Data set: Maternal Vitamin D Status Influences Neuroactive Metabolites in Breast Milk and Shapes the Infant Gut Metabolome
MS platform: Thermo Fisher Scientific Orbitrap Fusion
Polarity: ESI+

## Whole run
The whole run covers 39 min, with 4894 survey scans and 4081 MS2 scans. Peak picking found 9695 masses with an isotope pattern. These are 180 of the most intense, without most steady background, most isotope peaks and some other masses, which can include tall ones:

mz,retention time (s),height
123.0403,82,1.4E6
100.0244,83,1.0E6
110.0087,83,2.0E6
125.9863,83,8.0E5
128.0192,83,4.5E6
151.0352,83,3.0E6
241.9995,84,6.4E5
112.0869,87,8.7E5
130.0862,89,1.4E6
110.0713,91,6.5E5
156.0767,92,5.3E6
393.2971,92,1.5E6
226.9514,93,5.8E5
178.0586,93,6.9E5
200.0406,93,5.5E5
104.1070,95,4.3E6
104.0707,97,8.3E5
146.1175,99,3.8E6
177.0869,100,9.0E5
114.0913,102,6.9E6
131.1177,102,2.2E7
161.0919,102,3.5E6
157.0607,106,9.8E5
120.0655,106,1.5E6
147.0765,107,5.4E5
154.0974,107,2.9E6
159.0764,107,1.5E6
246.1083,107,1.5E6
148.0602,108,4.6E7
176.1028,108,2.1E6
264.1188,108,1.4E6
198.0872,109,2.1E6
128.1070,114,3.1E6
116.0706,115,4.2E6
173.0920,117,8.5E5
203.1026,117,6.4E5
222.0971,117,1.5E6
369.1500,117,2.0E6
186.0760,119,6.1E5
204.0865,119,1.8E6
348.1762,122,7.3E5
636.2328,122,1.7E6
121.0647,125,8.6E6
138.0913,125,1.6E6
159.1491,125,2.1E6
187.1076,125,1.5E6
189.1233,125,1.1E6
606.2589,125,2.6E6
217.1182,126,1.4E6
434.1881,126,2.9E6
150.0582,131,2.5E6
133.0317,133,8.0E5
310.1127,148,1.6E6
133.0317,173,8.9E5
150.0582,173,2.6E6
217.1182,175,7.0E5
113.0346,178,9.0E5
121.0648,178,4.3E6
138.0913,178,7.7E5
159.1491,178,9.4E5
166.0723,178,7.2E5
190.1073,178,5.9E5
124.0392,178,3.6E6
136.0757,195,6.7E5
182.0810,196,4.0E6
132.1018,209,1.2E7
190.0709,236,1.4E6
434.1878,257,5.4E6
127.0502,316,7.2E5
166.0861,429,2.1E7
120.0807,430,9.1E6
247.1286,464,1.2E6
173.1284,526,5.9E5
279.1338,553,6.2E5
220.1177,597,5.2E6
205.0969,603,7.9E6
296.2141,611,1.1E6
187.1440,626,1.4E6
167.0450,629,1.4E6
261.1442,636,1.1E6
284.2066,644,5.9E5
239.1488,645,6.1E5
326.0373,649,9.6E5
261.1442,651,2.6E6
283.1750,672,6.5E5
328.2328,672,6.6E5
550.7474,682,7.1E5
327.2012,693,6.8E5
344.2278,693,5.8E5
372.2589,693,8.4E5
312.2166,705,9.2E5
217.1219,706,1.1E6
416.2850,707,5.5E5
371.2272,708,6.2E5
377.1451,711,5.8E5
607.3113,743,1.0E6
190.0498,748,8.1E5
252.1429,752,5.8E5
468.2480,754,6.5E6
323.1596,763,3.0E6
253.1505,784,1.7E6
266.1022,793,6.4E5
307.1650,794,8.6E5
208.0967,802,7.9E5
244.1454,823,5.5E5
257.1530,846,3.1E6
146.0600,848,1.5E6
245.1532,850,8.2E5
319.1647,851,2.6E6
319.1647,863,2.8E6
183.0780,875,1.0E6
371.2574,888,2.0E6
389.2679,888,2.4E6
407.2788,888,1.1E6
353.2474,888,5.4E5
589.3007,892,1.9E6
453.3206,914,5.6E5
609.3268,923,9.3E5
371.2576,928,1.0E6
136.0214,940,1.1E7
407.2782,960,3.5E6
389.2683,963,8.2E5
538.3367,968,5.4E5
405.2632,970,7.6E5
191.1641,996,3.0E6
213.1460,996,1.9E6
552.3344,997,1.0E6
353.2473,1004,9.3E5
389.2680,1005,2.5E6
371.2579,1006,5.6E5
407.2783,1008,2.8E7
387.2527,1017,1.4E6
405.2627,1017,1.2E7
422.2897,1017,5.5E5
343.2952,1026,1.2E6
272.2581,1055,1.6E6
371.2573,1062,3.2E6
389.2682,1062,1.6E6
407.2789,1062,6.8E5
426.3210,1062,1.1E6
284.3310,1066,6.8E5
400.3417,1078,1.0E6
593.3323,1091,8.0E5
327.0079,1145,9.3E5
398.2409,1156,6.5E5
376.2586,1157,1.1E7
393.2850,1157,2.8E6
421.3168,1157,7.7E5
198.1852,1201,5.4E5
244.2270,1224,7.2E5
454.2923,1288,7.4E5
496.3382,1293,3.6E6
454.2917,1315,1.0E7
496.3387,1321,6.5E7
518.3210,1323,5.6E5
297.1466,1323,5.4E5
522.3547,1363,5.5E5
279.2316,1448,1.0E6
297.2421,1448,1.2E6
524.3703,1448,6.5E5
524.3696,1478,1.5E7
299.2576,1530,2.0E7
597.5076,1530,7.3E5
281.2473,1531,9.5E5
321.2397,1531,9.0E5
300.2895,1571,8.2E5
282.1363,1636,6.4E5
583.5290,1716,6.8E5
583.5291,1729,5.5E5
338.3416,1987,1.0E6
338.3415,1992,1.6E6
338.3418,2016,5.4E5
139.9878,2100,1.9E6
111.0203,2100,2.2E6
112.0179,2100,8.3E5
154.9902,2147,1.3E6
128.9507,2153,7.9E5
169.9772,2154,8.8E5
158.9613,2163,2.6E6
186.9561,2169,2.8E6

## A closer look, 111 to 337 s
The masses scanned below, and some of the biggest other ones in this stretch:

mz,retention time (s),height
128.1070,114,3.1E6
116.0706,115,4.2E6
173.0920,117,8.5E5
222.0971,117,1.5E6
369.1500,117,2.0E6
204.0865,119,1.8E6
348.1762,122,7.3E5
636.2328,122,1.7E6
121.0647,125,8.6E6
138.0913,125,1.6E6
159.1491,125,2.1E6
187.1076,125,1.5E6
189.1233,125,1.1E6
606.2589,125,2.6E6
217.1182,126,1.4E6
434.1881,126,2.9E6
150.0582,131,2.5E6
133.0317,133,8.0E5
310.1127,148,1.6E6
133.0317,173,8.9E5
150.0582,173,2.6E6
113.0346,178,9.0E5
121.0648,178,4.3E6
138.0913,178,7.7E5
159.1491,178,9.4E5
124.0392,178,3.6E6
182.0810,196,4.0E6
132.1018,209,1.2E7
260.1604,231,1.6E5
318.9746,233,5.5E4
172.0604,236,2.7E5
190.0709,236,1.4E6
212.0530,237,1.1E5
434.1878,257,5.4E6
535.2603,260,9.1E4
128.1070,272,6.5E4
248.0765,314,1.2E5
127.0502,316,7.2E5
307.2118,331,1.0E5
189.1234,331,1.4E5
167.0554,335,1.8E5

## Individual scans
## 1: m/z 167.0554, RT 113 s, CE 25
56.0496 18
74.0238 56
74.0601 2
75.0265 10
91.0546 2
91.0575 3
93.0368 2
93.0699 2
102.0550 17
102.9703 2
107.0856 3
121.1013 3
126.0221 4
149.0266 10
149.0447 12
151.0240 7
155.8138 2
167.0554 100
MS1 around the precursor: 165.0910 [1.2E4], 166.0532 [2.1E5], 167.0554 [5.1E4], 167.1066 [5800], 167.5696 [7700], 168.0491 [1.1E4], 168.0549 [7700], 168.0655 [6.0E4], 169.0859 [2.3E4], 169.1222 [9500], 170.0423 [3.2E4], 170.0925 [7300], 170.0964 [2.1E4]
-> Reads as siloxane background ion. A better scan would help confirm this.

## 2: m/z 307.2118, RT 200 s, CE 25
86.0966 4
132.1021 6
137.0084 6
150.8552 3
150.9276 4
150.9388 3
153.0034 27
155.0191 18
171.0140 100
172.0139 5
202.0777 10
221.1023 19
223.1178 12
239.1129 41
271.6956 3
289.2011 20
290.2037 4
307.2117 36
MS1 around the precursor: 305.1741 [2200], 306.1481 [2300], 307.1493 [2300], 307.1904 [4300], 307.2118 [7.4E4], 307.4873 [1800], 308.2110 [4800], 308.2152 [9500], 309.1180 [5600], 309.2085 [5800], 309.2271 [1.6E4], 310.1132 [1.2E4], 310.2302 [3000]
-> Precursor loses H2O to 289.2011. Low-mass fragments fit 132.1021 C6H14NO2+. No confident formula. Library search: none.

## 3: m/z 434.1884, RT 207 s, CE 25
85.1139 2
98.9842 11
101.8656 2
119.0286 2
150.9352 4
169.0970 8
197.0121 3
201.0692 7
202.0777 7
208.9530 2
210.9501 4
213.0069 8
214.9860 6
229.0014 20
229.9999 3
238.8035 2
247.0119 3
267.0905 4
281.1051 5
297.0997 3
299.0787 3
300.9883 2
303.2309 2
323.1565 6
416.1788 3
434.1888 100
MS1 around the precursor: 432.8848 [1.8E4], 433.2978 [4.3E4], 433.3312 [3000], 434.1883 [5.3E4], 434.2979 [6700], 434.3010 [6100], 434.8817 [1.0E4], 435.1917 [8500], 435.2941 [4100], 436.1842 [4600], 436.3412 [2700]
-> Precursor loses H2O to 416.1788. Low-mass fragments fit 169.0970 C8H13N2O2+. No confident formula. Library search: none.

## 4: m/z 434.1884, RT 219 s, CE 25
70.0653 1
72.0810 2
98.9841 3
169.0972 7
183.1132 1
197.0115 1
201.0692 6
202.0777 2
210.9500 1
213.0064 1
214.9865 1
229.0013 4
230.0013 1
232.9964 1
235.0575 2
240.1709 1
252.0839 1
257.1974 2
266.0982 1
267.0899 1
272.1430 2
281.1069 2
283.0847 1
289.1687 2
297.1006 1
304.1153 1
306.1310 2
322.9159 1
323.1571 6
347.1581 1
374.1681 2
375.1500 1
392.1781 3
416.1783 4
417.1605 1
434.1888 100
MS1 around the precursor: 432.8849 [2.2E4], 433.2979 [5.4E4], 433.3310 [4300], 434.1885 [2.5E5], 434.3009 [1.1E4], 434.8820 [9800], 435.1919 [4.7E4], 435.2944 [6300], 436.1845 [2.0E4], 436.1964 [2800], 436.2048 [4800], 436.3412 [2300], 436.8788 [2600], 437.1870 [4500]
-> Precursor loses H2O to 416.1783, C2H2O to 392.1781, C2H4O2 to 374.1681. Low-mass fragments fit 169.0972 C8H13N2O2+, 72.0810 C4H10N+, 70.0653 C4H8N+. No confident formula. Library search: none.

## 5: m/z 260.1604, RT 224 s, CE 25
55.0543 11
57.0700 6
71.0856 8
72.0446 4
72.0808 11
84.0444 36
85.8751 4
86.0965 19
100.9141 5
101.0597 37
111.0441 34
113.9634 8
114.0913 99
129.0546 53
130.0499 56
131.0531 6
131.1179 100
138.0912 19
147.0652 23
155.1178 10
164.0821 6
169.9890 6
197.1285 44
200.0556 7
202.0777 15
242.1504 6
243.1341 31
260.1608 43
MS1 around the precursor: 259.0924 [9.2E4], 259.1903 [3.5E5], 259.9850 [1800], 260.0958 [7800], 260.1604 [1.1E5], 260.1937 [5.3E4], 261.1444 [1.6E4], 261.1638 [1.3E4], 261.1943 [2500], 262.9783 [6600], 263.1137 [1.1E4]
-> C11H22N3O4+; most likely C11H21N3O4 as [M+H]+. No structure assigned.
Candidates for C11H21N3O4 [M+H]+, with the chance of each:
CC(=O)NCCCCNC(=O)CCC(N)C(=O)O (in silico): 18%
other: 82%
Annotated peaks:
260.1608: C11H22N3O4+ precursor
243.1341: C11H19N2O4+ (loss of NH3)
242.1504: C11H20N3O3+ (loss of H2O)
197.1285: C10H17N2O2+ (loss of CH5NO2)
164.0821: C8H10N3O+
155.1178: C8H15N2O+
147.0652: C6H11O4+
138.0912: C8H12NO+
131.1179: C6H15N2O+
130.0499: C5H8NO3+
129.0546: C6H9O3+
114.0913: C6H12NO+
111.0441: C6H7O2+
101.0597: C5H9O2+
86.0965: C5H12N+
84.0444: C4H6NO+
72.0808: C4H10N+
72.0446: C3H6NO+
71.0856: C5H11+
57.0700: C4H9+
55.0543: C4H7+

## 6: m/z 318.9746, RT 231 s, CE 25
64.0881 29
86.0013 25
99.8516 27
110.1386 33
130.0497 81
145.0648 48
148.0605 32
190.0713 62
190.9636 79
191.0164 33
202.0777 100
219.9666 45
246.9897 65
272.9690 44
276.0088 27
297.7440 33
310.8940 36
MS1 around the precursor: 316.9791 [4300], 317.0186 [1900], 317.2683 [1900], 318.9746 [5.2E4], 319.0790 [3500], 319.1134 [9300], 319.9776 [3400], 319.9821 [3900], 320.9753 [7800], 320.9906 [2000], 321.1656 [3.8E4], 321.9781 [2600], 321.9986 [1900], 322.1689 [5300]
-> Precursor loses CH2O2 to 272.9690. No confident formula. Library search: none.

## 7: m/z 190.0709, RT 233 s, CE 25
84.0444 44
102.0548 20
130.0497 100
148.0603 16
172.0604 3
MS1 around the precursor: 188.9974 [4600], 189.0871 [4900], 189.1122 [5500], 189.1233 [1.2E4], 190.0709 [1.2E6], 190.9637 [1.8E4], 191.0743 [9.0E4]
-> Putatively N-acetyl-dl-glutamic acid (C7H11NO5, [M+H]+): O=C(C)NC(CCC(=O)O)C(=O)O. (Carboxylic acids and derivatives).
Annotated peaks:
172.0604: C7H10NO4+ (loss of H2O)
148.0603: C5H10NO4+ (loss of C2H2O)
130.0497: C5H8NO3+ (piece *CC(NC(C)=O)C(=O)O)
102.0548: C4H8NO2+ (loss of C3H4O3)
84.0444: C4H6NO+

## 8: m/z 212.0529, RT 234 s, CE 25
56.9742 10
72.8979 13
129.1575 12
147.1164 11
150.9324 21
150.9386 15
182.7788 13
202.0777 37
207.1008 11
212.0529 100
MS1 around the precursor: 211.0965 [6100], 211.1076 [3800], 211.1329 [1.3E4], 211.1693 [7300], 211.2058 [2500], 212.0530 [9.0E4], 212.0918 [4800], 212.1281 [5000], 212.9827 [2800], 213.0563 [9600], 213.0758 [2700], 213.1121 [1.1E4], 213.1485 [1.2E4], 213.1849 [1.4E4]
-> Elutes with scan 7, and together they fit one molecule, C7H11NO5, as [M+H]+ there and [M+Na]+ here. That would make the ion C7H11NNaO5+.

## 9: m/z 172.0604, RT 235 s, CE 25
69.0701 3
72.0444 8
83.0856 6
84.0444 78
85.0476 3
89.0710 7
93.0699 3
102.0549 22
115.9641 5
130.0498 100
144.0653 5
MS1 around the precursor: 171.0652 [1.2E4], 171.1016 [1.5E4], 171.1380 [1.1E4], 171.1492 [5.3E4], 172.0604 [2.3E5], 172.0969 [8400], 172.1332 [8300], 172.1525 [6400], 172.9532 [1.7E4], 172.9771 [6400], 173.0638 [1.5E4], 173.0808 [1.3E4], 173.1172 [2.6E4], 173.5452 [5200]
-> Elutes with scan 7, and together they fit one molecule, C7H11NO5, as [M+H]+ there and [M+H-H2O]+ here. So this ion is probably C7H10NO4+.
Annotated peaks:
144.0653: C6H10NO3+ (loss of CO)
130.0498: C5H8NO3+ (loss of C2H2O)
102.0549: C4H8NO2+ (loss of C3H2O2)
84.0444: C4H6NO+ (loss of C3H4O3)
72.0444: C3H6NO+

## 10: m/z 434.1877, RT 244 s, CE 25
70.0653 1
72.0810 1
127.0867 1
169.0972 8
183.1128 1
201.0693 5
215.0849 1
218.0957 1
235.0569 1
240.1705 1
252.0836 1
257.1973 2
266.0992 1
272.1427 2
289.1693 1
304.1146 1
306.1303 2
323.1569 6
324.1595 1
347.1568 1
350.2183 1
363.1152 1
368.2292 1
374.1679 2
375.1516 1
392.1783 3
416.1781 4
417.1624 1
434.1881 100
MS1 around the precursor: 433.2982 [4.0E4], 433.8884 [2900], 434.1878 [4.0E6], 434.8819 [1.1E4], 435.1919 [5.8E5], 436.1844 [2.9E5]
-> Precursor loses NH3 to 417.1624, H2O to 416.1781, C2H2O to 392.1783, C2H4O2 to 374.1679. Low-mass fragments fit 169.0972 C8H13N2O2+, 127.0867 C6H11N2O+, 72.0810 C4H10N+, 70.0653 C4H8N+. No confident formula. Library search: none.

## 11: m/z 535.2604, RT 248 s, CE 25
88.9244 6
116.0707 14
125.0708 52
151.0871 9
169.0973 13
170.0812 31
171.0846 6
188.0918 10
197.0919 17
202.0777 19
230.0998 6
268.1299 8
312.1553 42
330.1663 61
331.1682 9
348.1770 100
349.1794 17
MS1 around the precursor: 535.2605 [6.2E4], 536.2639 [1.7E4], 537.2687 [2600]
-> Low-mass fragments fit 170.0812 C8H12NO3+, 169.0973 C8H13N2O2+, 151.0871 C8H11N2O+, 125.0708 C6H9N2O+, 116.0707 C5H10NO2+. No confident formula. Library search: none.

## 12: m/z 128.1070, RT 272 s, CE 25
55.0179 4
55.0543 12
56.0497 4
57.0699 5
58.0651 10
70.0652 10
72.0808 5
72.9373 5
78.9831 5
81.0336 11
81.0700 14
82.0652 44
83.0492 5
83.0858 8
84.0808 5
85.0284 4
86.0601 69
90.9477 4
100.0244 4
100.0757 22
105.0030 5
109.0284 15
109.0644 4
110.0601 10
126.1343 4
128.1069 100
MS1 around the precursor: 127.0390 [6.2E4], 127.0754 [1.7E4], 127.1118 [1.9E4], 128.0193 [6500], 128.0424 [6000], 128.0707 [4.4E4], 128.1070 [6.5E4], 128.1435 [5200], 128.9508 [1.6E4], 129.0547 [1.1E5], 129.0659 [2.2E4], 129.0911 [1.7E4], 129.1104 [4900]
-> The ion is C7H14NO+.
Annotated peaks:
128.1069: C7H14NO+ precursor
100.0757: C5H10NO+ (loss of C2H4)
86.0601: C4H8NO+ (loss of C3H6)
84.0808: C5H10N+ (loss of C2H4O)
83.0858: C6H11+ (loss of CH3NO)
83.0492: C5H7O+ (loss of C2H7N)
82.0652: C5H8N+ (loss of C2H6O)
81.0700: C6H9+ (loss of CH5NO)
72.0808: C4H10N+ (loss of C3H4O)
70.0652: C4H8N+ (loss of C3H6O)
58.0651: C3H8N+ (loss of C4H6O)
57.0699: C4H9+ (loss of C3H5NO)
56.0497: C3H6N+ (loss of C4H8O)
55.0543: C4H7+ (loss of C3H7NO)
55.0179: C3H3O+ (loss of C4H11N)

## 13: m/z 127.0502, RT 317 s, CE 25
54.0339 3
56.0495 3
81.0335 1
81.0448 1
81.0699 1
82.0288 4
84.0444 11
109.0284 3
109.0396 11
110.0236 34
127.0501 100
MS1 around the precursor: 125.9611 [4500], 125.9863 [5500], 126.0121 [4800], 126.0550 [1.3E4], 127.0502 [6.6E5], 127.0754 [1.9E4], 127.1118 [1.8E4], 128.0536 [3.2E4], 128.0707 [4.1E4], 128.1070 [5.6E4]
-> C5H6N2O2, seen as [M+H]+. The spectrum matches Thymine, Cc1cnc(O)nc1O (MSI level 2).
Annotated peaks:
127.0501: C5H7N2O2+ precursor
110.0236: C5H4NO2+ (loss of NH3)
109.0396: C5H5N2O+ (loss of H2O)
84.0444: C4H6NO+ (loss of HNCO)
82.0288: C4H4NO+ (loss of CH3NO)
81.0448: C4H5N2+ (loss of CH2O2)
56.0495: C3H6N+ (loss of C2HNO2)
54.0339: C3H4N+ (loss of C2H3NO2)

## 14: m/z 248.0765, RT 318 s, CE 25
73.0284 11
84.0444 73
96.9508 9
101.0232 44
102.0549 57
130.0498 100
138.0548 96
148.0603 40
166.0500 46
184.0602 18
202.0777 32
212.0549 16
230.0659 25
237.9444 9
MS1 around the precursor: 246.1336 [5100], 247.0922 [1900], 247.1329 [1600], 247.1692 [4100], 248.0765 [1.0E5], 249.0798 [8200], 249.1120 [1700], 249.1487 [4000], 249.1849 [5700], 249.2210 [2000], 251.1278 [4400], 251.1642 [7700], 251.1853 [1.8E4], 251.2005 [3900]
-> [M+H]+ of C9H13NO7; best candidate, uncertain: N(2)-Succinylglutamate, O=C(O)CCC(=O)NC(CCC(=O)O)C(=O)O. Class: Carboxylic acids and derivatives.
Candidates for C9H13NO7 [M+H]+, with the chance of each:
N(2)-Succinylglutamate, O=C(O)CCC(=O)NC(CCC(=O)O)C(=O)O: 63%
other: 37%
Annotated peaks:
230.0659: C9H12NO6+ (loss of H2O)
212.0549: C9H10NO5+ (loss of 2 H2O)
184.0602: C8H10NO4+ (loss of CH2O2 + H2O)
166.0500: C8H8NO3+
148.0603: C5H10NO4+
138.0548: C7H8NO2+
130.0498: C5H8NO3+
102.0549: C4H8NO2+
101.0232: C4H5O3+
84.0444: C4H6NO+
73.0284: C3H5O2+

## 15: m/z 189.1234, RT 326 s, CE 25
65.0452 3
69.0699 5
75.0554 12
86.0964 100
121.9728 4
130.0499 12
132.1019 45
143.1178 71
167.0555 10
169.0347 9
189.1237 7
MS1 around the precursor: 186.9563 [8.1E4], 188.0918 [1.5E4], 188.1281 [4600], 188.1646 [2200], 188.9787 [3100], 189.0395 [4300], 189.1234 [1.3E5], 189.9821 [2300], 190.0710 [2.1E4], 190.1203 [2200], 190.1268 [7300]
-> C8H17N2O3+; most likely C8H16N2O3 as [M+H]+. No structure assigned. Class: Carboxylic acids and derivatives.
Candidates for C8H16N2O3 [M+H]+, with the chance of each:
Gly-Ile, CCC(C)C(NC(=O)CN)C(=O)O: 10%
Gly-Leu, CC(C)CC(NC(=O)CN)C(=O)O: 10%
other: 80%
Annotated peaks:
189.1237: C8H17N2O3+ precursor
143.1178: C7H15N2O+ (loss of CH2O2)
132.1019: C6H14NO2+ (loss of C2H3NO)
130.0499: C5H8NO3+ (loss of C3H9N)
86.0964: C5H12N+
75.0554: C2H7N2O+
69.0699: C5H9+

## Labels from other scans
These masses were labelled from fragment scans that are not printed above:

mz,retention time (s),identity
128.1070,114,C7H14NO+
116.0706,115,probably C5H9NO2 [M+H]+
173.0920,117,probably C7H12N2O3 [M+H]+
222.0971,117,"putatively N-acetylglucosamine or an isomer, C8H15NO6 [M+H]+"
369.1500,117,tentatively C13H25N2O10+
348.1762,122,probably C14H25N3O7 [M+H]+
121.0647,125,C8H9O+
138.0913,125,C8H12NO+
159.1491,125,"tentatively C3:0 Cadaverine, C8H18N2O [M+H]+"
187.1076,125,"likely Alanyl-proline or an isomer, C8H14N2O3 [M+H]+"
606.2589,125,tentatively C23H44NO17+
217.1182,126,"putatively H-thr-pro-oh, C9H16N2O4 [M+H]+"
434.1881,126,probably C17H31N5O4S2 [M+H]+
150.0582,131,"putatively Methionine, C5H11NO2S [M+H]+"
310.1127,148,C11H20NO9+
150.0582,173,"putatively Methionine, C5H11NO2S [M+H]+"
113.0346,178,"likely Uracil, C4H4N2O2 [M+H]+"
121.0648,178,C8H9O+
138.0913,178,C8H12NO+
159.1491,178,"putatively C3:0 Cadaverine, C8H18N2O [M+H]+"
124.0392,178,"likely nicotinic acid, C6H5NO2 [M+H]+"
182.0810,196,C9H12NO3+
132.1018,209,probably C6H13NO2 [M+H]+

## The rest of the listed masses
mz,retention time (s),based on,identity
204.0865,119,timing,probably [M+H-H2O]+ of the molecule that gives 222.0971 (putatively N-acetylglucosamine or an isomer)
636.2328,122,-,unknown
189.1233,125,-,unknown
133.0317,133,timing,probably [M+H-NH3]+ of the molecule that gives 150.0582 (putatively Methionine)
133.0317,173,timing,probably [M+H-NH3]+ of the molecule that gives 150.0582 (putatively Methionine)
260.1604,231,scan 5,probably C11H21N3O4 [M+H]+
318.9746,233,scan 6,unknown
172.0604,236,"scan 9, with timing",probably [M+H-H2O]+ of the molecule that gives 190.0709 (putatively N-acetyl-dl-glutamic acid)
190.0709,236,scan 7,"putatively N-acetyl-dl-glutamic acid, C7H11NO5 [M+H]+"
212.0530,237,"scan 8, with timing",probably [M+Na]+ of the molecule that gives 190.0709 (putatively N-acetyl-dl-glutamic acid)
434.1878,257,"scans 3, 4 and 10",unknown
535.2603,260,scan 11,unknown
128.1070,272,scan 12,C7H14NO+
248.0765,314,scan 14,"tentatively N(2)-Succinylglutamate, C9H13NO7 [M+H]+"
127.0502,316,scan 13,"putatively Thymine, C5H6N2O2 [M+H]+"
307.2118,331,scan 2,unknown
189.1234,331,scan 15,probably C8H16N2O3 [M+H]+
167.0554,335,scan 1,probably a siloxane background ion

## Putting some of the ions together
- At 117 s, 2 masses probably come from one molecule, putatively N-acetylglucosamine or an isomer (C8H15NO6): 222.0971 [M+H]+ and 204.0865 [M+H-H2O]+.
- At 131 s, 2 masses probably come from one molecule, putatively Methionine (C5H11NO2S): 150.0582 [M+H]+ and 133.0317 [M+H-NH3]+.
- At 173 s, 2 masses probably come from one molecule, putatively Methionine (C5H11NO2S): 150.0582 [M+H]+ and 133.0317 [M+H-NH3]+.
- At 236 s, 3 masses probably come from one molecule, putatively N-acetyl-dl-glutamic acid (C7H11NO5): 190.0709 [M+H]+, 212.0530 [M+Na]+ and 172.0604 [M+H-H2O]+.